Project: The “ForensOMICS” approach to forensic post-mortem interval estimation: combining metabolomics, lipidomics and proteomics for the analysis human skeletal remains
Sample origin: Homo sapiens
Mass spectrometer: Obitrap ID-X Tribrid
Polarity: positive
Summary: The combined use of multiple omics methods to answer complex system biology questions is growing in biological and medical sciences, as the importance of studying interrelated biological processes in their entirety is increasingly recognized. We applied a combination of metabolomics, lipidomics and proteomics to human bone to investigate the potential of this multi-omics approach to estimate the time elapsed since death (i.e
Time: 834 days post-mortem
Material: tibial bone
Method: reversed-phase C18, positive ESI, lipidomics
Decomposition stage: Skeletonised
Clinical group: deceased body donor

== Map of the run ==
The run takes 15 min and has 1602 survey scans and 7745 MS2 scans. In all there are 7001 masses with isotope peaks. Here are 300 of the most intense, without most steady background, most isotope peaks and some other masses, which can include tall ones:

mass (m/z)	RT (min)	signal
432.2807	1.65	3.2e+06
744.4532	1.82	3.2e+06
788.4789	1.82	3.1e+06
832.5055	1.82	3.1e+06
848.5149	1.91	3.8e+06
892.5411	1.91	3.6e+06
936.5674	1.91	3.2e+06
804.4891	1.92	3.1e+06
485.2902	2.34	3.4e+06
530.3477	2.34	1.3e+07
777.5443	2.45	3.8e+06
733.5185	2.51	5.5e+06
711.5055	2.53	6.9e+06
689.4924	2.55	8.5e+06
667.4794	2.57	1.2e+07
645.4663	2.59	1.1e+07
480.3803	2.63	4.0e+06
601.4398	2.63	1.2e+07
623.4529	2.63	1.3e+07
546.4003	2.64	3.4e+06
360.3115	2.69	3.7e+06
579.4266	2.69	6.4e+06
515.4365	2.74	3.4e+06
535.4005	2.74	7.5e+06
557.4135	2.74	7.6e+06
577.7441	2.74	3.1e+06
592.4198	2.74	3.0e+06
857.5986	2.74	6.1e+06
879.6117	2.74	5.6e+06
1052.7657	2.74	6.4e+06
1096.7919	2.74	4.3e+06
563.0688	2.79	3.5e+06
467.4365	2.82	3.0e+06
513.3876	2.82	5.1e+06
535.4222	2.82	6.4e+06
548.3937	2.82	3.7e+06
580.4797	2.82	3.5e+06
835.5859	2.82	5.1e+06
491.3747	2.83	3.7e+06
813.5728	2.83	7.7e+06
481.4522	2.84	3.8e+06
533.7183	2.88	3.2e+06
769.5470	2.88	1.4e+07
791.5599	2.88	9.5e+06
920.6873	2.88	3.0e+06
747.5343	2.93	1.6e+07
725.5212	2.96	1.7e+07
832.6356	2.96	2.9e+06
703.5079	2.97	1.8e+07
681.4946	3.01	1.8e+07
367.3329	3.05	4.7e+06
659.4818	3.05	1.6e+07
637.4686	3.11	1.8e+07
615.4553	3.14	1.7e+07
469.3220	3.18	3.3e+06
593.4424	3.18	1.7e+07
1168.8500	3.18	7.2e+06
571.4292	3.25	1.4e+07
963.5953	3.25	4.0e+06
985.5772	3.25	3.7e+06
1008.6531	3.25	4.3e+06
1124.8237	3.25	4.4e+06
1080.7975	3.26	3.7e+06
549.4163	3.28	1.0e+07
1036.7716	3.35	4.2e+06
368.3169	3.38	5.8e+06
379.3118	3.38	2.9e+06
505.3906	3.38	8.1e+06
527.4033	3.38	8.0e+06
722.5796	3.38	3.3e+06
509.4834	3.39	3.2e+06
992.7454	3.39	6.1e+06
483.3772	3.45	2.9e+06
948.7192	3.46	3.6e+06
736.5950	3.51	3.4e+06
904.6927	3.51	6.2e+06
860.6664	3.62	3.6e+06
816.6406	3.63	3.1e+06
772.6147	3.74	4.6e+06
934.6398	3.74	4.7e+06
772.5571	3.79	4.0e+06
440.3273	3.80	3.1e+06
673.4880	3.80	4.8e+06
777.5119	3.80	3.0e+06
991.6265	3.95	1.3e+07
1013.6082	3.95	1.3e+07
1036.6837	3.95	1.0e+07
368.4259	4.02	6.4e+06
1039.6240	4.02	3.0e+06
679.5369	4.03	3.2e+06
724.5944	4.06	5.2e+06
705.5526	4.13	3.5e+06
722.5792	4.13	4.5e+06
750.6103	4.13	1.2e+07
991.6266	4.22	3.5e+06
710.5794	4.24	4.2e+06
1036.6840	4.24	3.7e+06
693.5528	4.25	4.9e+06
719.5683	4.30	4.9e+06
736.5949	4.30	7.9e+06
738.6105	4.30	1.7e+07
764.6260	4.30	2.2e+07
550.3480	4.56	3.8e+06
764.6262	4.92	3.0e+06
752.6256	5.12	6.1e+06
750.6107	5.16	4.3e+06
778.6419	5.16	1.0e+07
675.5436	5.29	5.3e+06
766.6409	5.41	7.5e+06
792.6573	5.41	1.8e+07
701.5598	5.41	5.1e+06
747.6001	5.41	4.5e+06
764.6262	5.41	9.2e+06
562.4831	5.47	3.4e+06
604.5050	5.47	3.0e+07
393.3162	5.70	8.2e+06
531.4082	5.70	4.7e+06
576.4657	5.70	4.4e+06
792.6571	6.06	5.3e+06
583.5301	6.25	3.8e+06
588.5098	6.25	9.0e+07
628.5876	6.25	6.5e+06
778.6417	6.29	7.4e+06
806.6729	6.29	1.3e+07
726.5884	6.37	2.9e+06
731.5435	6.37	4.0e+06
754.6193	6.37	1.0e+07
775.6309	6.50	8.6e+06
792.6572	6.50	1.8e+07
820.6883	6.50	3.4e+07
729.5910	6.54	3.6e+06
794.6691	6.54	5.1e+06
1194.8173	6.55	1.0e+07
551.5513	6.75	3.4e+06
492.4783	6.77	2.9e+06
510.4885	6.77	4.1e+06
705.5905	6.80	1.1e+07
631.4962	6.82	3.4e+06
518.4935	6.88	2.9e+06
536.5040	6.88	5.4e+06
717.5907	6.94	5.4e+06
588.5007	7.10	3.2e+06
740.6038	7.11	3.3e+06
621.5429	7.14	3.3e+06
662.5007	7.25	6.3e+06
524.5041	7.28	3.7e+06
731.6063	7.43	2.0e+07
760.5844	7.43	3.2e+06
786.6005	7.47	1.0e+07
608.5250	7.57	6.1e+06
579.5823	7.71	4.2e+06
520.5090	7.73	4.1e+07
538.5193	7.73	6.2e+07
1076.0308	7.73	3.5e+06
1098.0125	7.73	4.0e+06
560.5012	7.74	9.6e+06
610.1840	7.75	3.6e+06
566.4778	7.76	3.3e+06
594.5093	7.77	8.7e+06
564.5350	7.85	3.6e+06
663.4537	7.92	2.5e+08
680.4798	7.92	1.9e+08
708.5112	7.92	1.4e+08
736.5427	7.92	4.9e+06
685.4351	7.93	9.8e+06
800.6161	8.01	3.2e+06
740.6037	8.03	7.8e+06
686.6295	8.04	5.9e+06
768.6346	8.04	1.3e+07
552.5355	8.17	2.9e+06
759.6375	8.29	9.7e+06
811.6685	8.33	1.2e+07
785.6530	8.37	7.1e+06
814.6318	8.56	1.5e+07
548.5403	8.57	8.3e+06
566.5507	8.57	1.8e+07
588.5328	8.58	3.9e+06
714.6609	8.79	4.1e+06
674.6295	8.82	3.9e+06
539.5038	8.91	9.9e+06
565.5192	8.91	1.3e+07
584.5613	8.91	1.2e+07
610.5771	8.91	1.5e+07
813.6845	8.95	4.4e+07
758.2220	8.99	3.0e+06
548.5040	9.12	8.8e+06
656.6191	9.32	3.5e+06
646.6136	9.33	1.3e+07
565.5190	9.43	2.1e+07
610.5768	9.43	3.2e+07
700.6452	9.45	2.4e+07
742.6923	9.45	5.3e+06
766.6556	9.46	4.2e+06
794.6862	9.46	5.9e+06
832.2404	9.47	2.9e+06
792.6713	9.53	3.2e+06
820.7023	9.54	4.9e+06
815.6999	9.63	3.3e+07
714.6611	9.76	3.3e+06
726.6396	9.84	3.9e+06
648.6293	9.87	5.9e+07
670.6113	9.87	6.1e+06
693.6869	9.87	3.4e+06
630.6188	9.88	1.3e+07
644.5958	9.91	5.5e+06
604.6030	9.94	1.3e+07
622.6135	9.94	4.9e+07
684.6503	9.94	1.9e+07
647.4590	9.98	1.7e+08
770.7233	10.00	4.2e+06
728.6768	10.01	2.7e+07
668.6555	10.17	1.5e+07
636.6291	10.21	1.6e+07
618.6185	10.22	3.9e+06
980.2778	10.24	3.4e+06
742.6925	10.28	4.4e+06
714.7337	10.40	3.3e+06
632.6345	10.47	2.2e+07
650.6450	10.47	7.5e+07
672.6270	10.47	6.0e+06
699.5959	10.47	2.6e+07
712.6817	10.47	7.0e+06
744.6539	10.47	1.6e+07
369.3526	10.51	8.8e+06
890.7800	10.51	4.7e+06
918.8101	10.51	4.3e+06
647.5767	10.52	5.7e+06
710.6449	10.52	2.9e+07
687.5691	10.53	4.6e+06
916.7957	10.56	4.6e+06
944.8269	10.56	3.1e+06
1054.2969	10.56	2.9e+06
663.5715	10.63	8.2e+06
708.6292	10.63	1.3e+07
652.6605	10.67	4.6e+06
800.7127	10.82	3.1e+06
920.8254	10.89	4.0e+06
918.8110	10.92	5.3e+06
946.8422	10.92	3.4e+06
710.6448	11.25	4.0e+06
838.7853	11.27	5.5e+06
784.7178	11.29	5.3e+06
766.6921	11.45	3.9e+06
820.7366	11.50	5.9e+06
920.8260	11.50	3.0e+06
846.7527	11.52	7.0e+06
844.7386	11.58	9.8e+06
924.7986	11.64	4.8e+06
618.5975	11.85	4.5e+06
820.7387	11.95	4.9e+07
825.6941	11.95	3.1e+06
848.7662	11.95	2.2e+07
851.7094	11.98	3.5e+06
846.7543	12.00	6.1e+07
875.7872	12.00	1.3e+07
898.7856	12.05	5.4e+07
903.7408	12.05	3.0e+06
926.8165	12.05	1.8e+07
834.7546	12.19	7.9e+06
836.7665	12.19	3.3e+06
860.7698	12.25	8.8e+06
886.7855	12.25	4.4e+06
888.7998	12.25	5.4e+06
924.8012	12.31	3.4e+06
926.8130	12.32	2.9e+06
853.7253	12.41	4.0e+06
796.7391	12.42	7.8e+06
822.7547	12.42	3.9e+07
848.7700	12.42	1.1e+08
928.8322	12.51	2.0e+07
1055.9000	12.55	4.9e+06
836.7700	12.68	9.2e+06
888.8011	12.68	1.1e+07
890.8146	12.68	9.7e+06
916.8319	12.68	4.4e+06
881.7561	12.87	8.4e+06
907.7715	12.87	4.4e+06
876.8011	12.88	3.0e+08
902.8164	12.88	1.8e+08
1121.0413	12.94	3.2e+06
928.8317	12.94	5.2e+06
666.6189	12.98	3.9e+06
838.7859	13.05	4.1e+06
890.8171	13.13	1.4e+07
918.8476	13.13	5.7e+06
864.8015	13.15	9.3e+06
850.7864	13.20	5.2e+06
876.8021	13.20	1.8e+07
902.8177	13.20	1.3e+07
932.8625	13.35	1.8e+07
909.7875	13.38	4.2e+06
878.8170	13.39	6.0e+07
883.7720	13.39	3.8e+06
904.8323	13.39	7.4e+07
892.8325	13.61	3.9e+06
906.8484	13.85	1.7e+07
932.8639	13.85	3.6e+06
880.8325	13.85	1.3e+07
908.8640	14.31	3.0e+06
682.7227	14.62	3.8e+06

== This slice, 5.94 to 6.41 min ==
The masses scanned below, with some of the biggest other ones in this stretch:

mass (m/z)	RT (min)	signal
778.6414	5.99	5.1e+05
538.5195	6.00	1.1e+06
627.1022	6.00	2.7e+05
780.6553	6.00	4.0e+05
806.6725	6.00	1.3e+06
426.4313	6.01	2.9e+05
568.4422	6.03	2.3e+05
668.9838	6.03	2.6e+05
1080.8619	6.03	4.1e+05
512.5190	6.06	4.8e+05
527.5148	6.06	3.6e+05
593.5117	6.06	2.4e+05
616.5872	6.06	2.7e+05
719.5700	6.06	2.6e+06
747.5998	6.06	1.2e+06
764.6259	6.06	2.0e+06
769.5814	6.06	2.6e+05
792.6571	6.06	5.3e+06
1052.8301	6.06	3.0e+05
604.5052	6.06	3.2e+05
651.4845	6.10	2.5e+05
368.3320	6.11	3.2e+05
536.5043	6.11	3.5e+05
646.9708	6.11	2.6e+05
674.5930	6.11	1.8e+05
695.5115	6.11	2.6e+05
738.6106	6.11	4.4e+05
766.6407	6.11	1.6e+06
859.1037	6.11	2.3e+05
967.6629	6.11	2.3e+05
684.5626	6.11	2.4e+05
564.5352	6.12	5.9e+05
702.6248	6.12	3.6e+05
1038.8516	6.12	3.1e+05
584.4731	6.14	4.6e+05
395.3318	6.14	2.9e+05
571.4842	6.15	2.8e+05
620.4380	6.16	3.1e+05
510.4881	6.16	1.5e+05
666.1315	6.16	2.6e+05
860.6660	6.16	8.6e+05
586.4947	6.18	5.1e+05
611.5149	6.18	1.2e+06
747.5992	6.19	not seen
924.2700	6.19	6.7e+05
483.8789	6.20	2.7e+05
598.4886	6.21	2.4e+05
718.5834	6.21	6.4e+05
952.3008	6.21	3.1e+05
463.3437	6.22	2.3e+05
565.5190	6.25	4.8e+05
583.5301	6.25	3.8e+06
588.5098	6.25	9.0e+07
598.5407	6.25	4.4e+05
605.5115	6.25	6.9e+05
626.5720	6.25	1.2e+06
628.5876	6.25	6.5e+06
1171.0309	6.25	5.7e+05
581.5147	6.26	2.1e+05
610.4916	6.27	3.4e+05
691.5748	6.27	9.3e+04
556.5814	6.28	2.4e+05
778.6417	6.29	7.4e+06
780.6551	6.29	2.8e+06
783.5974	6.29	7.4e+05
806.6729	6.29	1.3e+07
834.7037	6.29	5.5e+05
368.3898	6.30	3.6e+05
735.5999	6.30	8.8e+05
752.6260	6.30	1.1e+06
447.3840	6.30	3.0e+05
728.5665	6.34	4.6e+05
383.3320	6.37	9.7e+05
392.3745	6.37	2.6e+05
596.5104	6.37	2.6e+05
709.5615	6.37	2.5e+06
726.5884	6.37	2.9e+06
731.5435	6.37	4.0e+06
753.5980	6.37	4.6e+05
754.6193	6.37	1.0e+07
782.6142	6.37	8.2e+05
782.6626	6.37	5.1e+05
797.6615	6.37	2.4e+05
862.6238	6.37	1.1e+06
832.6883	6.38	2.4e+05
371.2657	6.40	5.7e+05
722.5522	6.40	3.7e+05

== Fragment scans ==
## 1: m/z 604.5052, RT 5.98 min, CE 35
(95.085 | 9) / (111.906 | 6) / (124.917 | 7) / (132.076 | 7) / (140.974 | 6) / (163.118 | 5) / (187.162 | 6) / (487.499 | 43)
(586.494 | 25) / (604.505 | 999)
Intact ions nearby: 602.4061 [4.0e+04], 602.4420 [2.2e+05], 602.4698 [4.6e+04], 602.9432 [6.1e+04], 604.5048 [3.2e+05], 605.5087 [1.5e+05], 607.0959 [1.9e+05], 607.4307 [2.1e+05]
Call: Neutral losses: H2O to 586.494. Low-mass fragments fit 95.085 C7H11+. Ranked ion formulas (unconfirmed): C36H66N3O4+ 0.71; C34H71NO5P+ 0.16. The first would be C36H65N3O4 as [M+H]+.

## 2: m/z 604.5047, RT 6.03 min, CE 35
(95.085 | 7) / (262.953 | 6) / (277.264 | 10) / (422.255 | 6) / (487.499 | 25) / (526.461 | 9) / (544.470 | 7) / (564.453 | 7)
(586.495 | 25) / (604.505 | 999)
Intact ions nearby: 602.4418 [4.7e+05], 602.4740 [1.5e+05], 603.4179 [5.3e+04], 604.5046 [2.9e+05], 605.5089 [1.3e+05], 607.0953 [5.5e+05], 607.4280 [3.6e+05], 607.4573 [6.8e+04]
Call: Neutral losses: H2O to 586.495. Low-mass fragments fit 95.085 C7H11+. Ranked ion formulas (unconfirmed): C36H66N3O4+ 0.76. The first would be C36H65N3O4 as [M+H]+.

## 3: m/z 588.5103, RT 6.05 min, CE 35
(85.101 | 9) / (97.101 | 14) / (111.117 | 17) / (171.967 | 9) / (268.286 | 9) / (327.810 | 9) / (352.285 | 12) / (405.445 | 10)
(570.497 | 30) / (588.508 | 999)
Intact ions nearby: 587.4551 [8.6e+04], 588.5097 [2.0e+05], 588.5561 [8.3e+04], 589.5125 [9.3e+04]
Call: Neutral losses: H2O to 570.497. Ion formula probably C36H66N3O3+. This scan alone may not settle the call. (p = 0.89).
Structure candidates for C36H62N2O3 [M+NH4]+, most likely first:
- C=C(C)C1CCC2(C(=O)NCCCCCCN)CCC3(C)C(CCC4C5(C)CCC(O)C(C)(CO)C5CCC43C)C12: 0.27
- none of these: 0.73

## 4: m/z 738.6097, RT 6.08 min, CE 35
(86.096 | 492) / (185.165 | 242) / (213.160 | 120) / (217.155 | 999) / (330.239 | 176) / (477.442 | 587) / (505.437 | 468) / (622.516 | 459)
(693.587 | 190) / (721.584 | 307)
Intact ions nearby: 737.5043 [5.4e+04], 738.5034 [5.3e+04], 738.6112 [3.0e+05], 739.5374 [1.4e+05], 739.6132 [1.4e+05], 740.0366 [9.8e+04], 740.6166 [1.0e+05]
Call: Neutral losses: NH3 to 721.584, CH3NO to 693.587. Ion formula probably C39H85N3O7P+. Another ion of the same compound would help confirm this. (p = 0.68)

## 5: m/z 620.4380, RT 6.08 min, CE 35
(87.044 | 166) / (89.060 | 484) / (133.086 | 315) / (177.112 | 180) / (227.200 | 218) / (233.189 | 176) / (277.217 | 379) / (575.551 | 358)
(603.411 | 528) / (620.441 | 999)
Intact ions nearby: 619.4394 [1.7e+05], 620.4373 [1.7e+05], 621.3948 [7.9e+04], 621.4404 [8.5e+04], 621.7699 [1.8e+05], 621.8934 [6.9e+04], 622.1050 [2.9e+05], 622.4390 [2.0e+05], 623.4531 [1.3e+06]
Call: Neutral losses: NH3 to 603.411. Low-mass fragments fit 89.060 C4H9O2+, 87.044 C4H7O2+. Often a marker: 89.060 (polyethylene glycol unit); isomers are possible. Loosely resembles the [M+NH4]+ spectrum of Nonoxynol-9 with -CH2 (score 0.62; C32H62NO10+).

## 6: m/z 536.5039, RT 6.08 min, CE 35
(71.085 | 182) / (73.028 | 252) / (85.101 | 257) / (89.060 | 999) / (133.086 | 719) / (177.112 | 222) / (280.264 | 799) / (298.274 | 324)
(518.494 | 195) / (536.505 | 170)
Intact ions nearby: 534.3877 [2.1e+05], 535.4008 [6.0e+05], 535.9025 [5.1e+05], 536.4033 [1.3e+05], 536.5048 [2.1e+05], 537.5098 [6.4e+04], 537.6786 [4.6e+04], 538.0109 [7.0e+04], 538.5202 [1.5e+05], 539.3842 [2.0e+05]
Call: Ion formula probably C34H66NO3+. This spectrum alone may not be enough to confirm it. (p = 0.73) The spectrum may be mixed.

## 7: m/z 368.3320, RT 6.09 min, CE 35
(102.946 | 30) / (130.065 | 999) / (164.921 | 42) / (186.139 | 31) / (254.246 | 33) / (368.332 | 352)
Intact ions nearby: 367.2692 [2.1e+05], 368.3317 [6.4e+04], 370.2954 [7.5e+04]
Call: Low-mass fragments fit 130.065 C9H8N+. Often a marker: 130.065 (indole methylene); isomers are possible. Ranked ion formulas (unconfirmed): C26H42N+ 0.18.

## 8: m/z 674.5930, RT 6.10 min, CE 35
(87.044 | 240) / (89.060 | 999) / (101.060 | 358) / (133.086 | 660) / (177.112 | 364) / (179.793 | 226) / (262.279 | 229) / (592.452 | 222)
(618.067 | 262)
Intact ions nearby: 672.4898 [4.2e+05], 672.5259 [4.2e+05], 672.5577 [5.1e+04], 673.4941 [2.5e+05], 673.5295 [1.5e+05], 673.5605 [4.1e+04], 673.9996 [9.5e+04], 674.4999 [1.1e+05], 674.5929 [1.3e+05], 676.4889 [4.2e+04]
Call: Low-mass fragments fit 101.060 C5H9O2+, 89.060 C4H9O2+, 87.044 C4H7O2+. Often a marker: 89.060 (polyethylene glycol unit); isomers are possible. The spectrum may be mixed.

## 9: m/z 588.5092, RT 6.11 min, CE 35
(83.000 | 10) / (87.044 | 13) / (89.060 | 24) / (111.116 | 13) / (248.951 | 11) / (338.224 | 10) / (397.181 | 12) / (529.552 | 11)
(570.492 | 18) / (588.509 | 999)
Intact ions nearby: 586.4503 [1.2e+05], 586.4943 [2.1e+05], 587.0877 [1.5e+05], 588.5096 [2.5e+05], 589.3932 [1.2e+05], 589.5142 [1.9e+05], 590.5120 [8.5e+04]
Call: Ion formula C36H66N3O3+; adduct and structure open. This scan alone may not settle the call. (p = 0.94).
Structure candidates for C36H62N2O3 [M+NH4]+, most likely first:
- C=C(C)C1CCC2(C(=O)NCCCCCCN)CCC3(C)C(CCC4C5(C)CCC(O)C(C)(CO)C5CCC43C)C12: 0.27
- none of these: 0.73

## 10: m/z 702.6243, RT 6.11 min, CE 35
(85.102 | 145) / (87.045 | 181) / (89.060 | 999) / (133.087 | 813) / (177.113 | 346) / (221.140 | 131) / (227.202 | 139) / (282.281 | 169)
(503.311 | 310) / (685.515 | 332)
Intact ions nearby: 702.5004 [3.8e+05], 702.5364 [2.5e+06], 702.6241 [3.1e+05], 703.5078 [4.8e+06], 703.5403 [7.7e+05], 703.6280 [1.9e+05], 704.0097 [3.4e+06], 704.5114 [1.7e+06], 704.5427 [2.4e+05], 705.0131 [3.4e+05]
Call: Low-mass fragments fit 89.060 C4H9O2+, 87.045 C4H7O2+, 85.102 C6H13+. Often a marker: 89.060 (polyethylene glycol unit); isomers are possible. The spectrum may be mixed.

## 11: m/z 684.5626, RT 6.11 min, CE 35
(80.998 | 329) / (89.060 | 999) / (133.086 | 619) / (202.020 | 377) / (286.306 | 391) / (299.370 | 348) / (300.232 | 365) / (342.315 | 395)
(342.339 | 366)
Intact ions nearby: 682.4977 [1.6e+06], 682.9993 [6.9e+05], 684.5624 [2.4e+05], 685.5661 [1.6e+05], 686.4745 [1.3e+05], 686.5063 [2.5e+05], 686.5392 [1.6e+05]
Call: Peaks explained: 342.315 C24H40N+, 202.020 C3H8NO9+. Ion formula probably C36H78NO10+. (p = 0.59)

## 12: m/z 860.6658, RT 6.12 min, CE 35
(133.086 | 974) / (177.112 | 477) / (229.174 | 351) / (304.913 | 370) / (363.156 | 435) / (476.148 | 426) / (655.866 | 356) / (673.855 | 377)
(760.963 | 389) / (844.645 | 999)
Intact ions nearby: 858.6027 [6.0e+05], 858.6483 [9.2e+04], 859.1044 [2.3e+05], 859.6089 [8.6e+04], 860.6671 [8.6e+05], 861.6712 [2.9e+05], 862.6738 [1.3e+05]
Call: Ion formula probably C44H94NO14+. This scan alone may not settle the call. Some main peaks are unassigned, so the spectrum may be mixed.

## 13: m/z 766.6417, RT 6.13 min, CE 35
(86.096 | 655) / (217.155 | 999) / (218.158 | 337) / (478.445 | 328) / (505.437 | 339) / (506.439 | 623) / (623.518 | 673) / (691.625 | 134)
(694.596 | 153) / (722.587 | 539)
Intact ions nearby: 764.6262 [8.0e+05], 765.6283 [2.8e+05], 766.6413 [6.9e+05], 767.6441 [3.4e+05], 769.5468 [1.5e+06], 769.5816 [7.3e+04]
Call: Low-mass fragments fit 86.096 C5H12N+. Often a marker: 86.096 (leucine or isoleucine immonium); isomers are possible.

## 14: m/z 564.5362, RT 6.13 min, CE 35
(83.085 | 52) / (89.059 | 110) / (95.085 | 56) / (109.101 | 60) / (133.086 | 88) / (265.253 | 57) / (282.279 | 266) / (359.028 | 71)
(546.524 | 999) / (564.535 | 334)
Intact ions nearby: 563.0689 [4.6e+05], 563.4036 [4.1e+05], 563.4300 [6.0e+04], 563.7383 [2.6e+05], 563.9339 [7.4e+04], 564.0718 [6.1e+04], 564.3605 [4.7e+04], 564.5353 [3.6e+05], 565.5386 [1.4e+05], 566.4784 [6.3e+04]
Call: Ion formula C36H70NO3+; adduct and structure open. (p = 0.99)

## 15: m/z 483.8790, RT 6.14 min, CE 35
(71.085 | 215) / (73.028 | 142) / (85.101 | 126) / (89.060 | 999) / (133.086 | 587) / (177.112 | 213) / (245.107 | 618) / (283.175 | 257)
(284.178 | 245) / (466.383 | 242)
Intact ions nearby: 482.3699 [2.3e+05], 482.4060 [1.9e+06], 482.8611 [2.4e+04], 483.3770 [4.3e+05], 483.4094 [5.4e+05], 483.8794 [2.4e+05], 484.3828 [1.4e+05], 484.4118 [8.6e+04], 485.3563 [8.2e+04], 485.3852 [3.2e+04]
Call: Low-mass fragments fit 89.060 C4H9O2+, 85.101 C6H13+, 73.028 C3H5O2+, 71.085 C5H11+. Often a marker: 89.060 (polyethylene glycol unit); isomers are possible. The spectrum may be mixed.

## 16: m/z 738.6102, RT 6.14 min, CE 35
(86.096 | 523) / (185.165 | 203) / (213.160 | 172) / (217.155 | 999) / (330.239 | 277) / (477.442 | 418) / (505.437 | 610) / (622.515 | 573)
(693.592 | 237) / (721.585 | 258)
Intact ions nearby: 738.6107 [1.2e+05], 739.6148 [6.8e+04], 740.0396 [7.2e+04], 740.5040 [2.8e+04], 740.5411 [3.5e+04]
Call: Low-mass fragments fit 86.096 C5H12N+. Often a marker: 86.096 (leucine or isoleucine immonium); isomers are possible.

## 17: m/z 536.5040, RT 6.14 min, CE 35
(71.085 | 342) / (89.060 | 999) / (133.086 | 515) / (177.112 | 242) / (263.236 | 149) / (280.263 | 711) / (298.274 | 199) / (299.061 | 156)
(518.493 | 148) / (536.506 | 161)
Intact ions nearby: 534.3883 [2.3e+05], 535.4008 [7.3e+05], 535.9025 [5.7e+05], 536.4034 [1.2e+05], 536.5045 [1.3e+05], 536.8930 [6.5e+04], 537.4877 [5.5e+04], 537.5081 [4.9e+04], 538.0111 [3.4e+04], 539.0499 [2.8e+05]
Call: Low-mass fragments fit 89.060 C4H9O2+, 71.085 C5H11+. Often a marker: 89.060 (polyethylene glycol unit); isomers are possible. The spectrum may be mixed.

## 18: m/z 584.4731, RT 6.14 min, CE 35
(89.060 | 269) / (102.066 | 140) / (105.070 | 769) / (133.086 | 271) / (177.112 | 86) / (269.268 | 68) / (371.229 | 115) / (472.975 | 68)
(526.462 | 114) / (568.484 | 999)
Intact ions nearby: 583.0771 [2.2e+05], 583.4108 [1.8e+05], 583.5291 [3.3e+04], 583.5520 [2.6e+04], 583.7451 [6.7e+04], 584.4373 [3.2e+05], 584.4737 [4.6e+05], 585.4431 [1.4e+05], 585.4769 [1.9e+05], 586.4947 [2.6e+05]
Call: Ion formula probably C30H66NO9+. This spectrum alone may not be enough to confirm it. (p = 0.71).
Structure candidates for C30H62O9 [M+NH4]+, most likely first:
- CCCCCCCCCCCCCCOCCOCCOCCOCCOCCOCCOCCOCCO: 0.31
- none of these: 0.69

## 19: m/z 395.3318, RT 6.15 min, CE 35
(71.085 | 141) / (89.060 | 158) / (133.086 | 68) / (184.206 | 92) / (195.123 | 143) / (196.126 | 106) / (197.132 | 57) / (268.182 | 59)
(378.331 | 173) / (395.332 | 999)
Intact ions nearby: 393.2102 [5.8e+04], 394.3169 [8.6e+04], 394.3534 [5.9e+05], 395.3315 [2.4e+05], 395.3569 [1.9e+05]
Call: Low-mass fragments fit 89.060 C4H9O2+, 71.085 C5H11+. Often a marker: 89.060 (polyethylene glycol unit); isomers are possible.

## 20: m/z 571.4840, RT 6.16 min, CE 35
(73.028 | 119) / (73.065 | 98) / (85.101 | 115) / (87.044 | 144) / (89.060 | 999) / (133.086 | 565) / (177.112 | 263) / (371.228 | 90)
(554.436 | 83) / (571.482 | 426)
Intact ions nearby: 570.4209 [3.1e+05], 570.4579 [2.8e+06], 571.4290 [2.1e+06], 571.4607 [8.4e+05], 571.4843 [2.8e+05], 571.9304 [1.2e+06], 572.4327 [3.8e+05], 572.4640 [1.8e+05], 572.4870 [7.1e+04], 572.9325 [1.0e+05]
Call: Ion formula probably C36H63N2O3+. Another ion of the same compound would help confirm this. (p = 0.78) The spectrum may be mixed.

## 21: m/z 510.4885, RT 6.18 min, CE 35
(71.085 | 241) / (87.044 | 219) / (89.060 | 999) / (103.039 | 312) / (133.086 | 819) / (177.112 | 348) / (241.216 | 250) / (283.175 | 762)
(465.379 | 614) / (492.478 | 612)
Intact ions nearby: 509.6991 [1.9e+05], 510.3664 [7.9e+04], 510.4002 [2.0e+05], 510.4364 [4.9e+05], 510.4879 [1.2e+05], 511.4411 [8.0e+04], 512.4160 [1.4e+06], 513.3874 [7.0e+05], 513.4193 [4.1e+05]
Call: Neutral losses: H2O to 492.478. Ion formula probably C32H64NO3+. (p = 0.61) The spectrum may be mixed.
Structure candidates for C32H63NO3 [M+H]+, most likely first:
- N-myristoyl-3-ketodihydrosphingosine, CCCCCCCCCCCCCCCC(=O)C(CO)NC(=O)CCCCCCCCCCCCC: 0.18
- none of these: 0.82

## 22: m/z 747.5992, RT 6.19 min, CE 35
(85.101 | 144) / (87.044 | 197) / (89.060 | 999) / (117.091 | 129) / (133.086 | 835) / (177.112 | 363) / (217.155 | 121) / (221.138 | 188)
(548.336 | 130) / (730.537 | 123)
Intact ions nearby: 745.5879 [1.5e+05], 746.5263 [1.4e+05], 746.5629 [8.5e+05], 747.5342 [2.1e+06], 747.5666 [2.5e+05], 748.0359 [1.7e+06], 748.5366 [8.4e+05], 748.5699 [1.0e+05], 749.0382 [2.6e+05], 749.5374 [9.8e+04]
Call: Low-mass fragments fit 117.091 C6H13O2+, 89.060 C4H9O2+, 87.044 C4H7O2+, 85.101 C6H13+. Often a marker: 89.060 (polyethylene glycol unit); isomers are possible.

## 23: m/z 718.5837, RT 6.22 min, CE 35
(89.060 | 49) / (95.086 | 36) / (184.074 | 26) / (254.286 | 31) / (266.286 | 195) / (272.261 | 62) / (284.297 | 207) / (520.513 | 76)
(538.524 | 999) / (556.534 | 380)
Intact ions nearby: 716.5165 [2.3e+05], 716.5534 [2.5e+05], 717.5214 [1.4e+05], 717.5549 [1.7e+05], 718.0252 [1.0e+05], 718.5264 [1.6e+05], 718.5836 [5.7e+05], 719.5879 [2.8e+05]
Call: Ion formula probably C40H80NO9+. This spectrum alone may not be enough to confirm it.

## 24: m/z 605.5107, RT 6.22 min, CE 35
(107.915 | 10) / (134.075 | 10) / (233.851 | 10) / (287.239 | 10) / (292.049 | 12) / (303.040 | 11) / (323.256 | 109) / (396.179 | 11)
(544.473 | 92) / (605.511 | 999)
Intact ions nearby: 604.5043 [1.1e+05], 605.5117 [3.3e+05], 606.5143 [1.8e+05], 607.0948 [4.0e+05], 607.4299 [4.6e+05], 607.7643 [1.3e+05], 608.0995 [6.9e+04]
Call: Ion formula probably C36H70NaO5+. Another ion of the same compound would help confirm this.

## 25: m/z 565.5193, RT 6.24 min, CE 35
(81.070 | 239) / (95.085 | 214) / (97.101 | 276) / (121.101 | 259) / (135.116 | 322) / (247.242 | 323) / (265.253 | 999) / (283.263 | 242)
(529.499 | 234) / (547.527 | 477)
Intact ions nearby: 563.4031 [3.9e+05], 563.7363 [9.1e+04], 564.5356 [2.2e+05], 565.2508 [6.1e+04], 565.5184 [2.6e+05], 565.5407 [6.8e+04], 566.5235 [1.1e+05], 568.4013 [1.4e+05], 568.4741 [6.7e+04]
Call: Ion formula C36H69O4+; adduct and structure open. (p = 1.00) Likely class: Fatty Acyls.

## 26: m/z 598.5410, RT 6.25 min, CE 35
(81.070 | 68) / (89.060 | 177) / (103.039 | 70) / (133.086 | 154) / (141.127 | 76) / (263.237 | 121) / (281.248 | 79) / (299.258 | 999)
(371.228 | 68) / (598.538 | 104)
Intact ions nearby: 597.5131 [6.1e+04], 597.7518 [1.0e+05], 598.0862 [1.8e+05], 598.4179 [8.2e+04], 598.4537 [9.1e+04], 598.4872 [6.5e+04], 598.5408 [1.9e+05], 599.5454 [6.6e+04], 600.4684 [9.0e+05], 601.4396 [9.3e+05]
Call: Ion C36H72NO5+, likely [M+NH4]+ of C36H68O5; structure open. (p = 0.80) Likely class: Glycerolipids. The spectrum may be mixed.

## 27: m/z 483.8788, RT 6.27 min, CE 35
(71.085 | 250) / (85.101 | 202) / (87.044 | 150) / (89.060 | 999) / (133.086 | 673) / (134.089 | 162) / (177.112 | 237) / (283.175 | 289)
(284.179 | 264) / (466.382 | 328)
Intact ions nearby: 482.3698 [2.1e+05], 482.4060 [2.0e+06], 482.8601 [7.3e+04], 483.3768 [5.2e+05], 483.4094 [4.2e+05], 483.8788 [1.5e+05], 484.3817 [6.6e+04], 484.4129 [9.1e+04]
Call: Low-mass fragments fit 89.060 C4H9O2+, 87.044 C4H7O2+, 85.101 C6H13+, 71.085 C5H11+. Often a marker: 89.060 (polyethylene glycol unit); isomers are possible. The spectrum may be mixed.

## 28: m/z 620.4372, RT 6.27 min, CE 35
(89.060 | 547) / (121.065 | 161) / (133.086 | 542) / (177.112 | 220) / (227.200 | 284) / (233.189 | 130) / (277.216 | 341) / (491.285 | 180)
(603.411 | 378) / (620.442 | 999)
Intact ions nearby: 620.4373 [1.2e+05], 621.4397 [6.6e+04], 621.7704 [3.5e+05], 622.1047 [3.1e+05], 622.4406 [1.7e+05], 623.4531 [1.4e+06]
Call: Neutral losses: NH3 to 603.411. Low-mass fragments fit 121.065 C8H9O+, 89.060 C4H9O2+. Often a marker: 89.060 (polyethylene glycol unit); isomers are possible.

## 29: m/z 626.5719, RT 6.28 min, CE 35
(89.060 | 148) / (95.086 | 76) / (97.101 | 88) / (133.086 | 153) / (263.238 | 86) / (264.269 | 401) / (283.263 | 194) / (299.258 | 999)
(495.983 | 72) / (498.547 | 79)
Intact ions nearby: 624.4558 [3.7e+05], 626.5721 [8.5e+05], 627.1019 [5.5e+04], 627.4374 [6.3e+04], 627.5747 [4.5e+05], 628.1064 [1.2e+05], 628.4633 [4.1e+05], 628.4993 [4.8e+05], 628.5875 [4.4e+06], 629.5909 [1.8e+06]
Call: Fragment formulas: 299.258 C18H35O3+, 264.269 C18H34N+. Ion formula C38H76NO5+; adduct and structure open. (p = 0.96) Likely class: Glycerolipids.

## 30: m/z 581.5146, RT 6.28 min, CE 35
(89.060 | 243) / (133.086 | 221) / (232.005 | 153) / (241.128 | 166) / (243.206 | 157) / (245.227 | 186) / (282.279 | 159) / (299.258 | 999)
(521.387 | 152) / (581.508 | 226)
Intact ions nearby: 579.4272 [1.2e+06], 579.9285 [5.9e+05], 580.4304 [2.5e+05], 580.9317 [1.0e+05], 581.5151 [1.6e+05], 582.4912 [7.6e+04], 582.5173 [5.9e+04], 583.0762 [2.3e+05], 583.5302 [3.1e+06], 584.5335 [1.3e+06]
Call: Comes out with scan 26, and together they fit one molecule, C36H68O5, as [M+NH4]+ there and [M+H]+ here. The ion is then C36H69O5+.

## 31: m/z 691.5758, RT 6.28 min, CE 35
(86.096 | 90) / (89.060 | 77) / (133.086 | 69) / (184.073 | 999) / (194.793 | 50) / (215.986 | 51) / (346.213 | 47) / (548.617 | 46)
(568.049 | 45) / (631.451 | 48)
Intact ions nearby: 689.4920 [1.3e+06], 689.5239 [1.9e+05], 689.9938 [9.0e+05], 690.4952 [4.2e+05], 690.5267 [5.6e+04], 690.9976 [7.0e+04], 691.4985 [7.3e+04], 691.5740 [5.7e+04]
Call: Ion C38H80N2O6P+, likely [M+H]+ of C38H79N2O6P; structure open. (p = 0.88) Likely class: Sphingolipids. This scan alone may not settle the call. The spectrum may be mixed.

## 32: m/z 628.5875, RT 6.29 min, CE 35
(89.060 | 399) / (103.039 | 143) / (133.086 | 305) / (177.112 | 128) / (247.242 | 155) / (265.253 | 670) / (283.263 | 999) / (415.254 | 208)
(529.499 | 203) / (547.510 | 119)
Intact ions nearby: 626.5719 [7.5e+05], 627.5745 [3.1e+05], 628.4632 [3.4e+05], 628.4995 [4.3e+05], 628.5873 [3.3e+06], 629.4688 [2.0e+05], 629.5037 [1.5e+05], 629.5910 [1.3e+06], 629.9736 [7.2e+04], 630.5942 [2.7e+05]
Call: Ion C38H78NO5+, likely [M+NH4]+ of C38H74O5; structure open. (p = 0.91)

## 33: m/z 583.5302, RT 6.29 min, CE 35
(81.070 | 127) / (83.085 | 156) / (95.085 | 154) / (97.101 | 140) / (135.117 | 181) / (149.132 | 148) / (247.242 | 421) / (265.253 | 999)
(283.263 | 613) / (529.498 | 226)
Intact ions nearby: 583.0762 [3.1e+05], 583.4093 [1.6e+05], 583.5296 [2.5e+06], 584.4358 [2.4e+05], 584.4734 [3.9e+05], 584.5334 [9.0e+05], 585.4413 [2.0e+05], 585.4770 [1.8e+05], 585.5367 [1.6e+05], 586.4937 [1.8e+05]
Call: Ion C36H71O5+, likely [M+H]+ of C36H70O5; structure open. (p = 0.92). Likely class: Fatty Acyls.
Structure candidates for C36H70O5 [M+H]+, most likely first:
- 12-(12-hydroxyoctadecanoyloxy)octadecanoic acid, CCCCCCC(O)CCCCCCCCCCC(=O)OC(CCCCCC)CCCCCCCCCCC(=O)O: 0.13
- 12-(7-hydroxyoctadecanoyloxy)octadecanoic acid, CCCCCCCCCCCC(O)CCCCCC(=O)OC(CCCCCC)CCCCCCCCCCC(=O)O: 0.06
- none of these: 0.81

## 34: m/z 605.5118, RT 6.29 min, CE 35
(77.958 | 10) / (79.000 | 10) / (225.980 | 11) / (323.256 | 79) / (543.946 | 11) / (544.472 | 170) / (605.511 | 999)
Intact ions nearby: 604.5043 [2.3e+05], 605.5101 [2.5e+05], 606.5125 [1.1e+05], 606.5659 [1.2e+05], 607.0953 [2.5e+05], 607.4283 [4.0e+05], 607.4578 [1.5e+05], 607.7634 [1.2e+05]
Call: Elutes with scan 33, and together they fit one molecule, C36H70O5, as [M+H]+ there and [M+Na]+ here. So this ion is probably C36H70NaO5+.

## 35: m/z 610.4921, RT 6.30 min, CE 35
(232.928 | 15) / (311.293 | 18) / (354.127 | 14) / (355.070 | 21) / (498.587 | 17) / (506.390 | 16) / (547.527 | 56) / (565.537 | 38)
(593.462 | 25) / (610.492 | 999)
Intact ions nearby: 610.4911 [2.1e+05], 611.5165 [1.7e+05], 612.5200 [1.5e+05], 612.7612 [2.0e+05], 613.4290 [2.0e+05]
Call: Ion formula C36H65N3NaO3+; adduct and structure open. Another ion of the same compound would help confirm this.

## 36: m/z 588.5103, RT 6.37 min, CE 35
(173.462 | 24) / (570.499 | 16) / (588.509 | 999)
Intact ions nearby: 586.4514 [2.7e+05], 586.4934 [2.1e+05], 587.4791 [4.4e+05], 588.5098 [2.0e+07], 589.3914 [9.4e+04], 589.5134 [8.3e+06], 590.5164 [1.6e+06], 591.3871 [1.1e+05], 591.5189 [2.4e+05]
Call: Neutral losses: H2O to 570.499. Ion formula C36H66N3O3+; adduct and structure open. This scan alone may not settle the call.

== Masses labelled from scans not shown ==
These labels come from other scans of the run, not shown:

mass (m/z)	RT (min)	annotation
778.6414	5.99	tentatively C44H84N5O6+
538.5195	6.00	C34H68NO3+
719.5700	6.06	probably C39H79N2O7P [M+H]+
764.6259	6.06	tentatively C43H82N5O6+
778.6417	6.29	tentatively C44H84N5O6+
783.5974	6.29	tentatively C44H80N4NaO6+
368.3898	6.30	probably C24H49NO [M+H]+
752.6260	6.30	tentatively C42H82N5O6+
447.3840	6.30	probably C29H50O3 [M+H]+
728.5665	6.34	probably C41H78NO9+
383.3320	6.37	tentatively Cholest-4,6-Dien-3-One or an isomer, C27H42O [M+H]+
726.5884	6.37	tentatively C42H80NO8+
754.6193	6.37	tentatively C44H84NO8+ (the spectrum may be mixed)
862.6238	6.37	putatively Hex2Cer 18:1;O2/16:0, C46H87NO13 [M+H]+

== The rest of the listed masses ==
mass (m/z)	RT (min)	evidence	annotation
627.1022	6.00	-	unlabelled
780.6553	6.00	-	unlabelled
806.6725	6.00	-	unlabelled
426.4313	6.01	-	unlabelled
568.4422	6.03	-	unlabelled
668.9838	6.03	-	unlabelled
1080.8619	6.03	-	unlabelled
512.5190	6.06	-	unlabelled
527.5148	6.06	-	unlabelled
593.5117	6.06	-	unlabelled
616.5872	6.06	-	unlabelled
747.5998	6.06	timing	probably [M+H]+ of the molecule that gives 764.6259 (tentatively C43H78N4O6)
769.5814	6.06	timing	probably [M+Na]+ of the molecule that gives 764.6259 (tentatively C43H78N4O6)
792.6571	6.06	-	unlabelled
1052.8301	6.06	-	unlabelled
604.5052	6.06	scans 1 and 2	unlabelled
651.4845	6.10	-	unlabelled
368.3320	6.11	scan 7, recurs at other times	unlabelled (perhaps background, or a peak's tail)
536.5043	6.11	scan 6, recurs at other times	tentatively C34H66NO3+ (the spectrum may be mixed) (perhaps background, or a peak's tail)
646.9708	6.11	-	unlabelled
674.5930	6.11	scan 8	unlabelled
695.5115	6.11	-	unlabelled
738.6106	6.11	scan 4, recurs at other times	tentatively C39H85N3O7P+ (perhaps background, or a peak's tail)
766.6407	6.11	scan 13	unlabelled
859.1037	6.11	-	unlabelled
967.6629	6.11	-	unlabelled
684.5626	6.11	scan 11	tentatively C36H78NO10+
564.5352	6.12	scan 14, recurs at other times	C36H70NO3+ (perhaps background, or a peak's tail)
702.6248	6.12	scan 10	unlabelled
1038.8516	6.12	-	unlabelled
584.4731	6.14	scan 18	tentatively C30H66NO9+
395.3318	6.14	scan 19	unlabelled
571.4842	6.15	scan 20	tentatively C36H63N2O3+ (the spectrum may be mixed)
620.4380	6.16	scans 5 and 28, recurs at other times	unlabelled (perhaps background, or a peak's tail)
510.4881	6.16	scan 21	tentatively C32H64NO3+ (the spectrum may be mixed)
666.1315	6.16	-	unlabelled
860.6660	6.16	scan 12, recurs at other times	tentatively C44H94NO14+ (the spectrum may be mixed) (perhaps background, or a peak's tail)
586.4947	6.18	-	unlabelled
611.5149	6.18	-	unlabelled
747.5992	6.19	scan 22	unlabelled
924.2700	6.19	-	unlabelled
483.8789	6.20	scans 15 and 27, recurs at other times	unlabelled (perhaps background, or a peak's tail)
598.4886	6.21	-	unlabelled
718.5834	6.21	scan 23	tentatively C40H80NO9+
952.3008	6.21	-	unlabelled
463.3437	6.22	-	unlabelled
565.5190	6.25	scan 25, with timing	probably [M+H-H2O]+ of the molecule that gives 583.5301 (C36H70O5)
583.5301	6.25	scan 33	probably C36H70O5 [M+H]+
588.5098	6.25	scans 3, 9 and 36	tentatively C36H66N3O3+
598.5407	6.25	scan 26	probably C36H68O5 [M+NH4]+ (the spectrum may be mixed)
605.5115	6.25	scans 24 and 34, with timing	probably [M+Na]+ of the molecule that gives 583.5301 (C36H70O5)
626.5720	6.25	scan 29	C38H76NO5+
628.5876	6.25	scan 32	probably C38H74O5 [M+NH4]+
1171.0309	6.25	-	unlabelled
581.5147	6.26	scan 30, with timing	probably [M+H]+ of the molecule that gives 598.5407 (C36H68O5)
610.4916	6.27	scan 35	probably C36H65N3NaO3+
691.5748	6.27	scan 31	probably C38H79N2O6P [M+H]+ (the spectrum may be mixed)
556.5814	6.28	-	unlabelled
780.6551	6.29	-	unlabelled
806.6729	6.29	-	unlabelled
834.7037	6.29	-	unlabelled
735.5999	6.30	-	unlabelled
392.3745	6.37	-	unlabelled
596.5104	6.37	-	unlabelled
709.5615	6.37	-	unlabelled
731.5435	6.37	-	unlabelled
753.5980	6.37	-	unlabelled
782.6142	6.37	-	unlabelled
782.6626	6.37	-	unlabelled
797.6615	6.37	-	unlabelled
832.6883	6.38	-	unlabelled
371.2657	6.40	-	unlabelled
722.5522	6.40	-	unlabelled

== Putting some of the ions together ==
- At 6.06 min, 3 masses probably come from one molecule, C43H78N4O6: 764.6259 [M+NH4]+, 747.5998 [M+H]+ and 769.5814 [M+Na]+.
- At 6.25 min, 3 masses probably come from one molecule, C36H70O5: 583.5301 [M+H]+, 605.5115 [M+Na]+ and 565.5190 [M+H-H2O]+.
- At 6.25 min, 2 masses probably come from one molecule, C36H68O5: 598.5407 [M+NH4]+ and 581.5147 [M+H]+.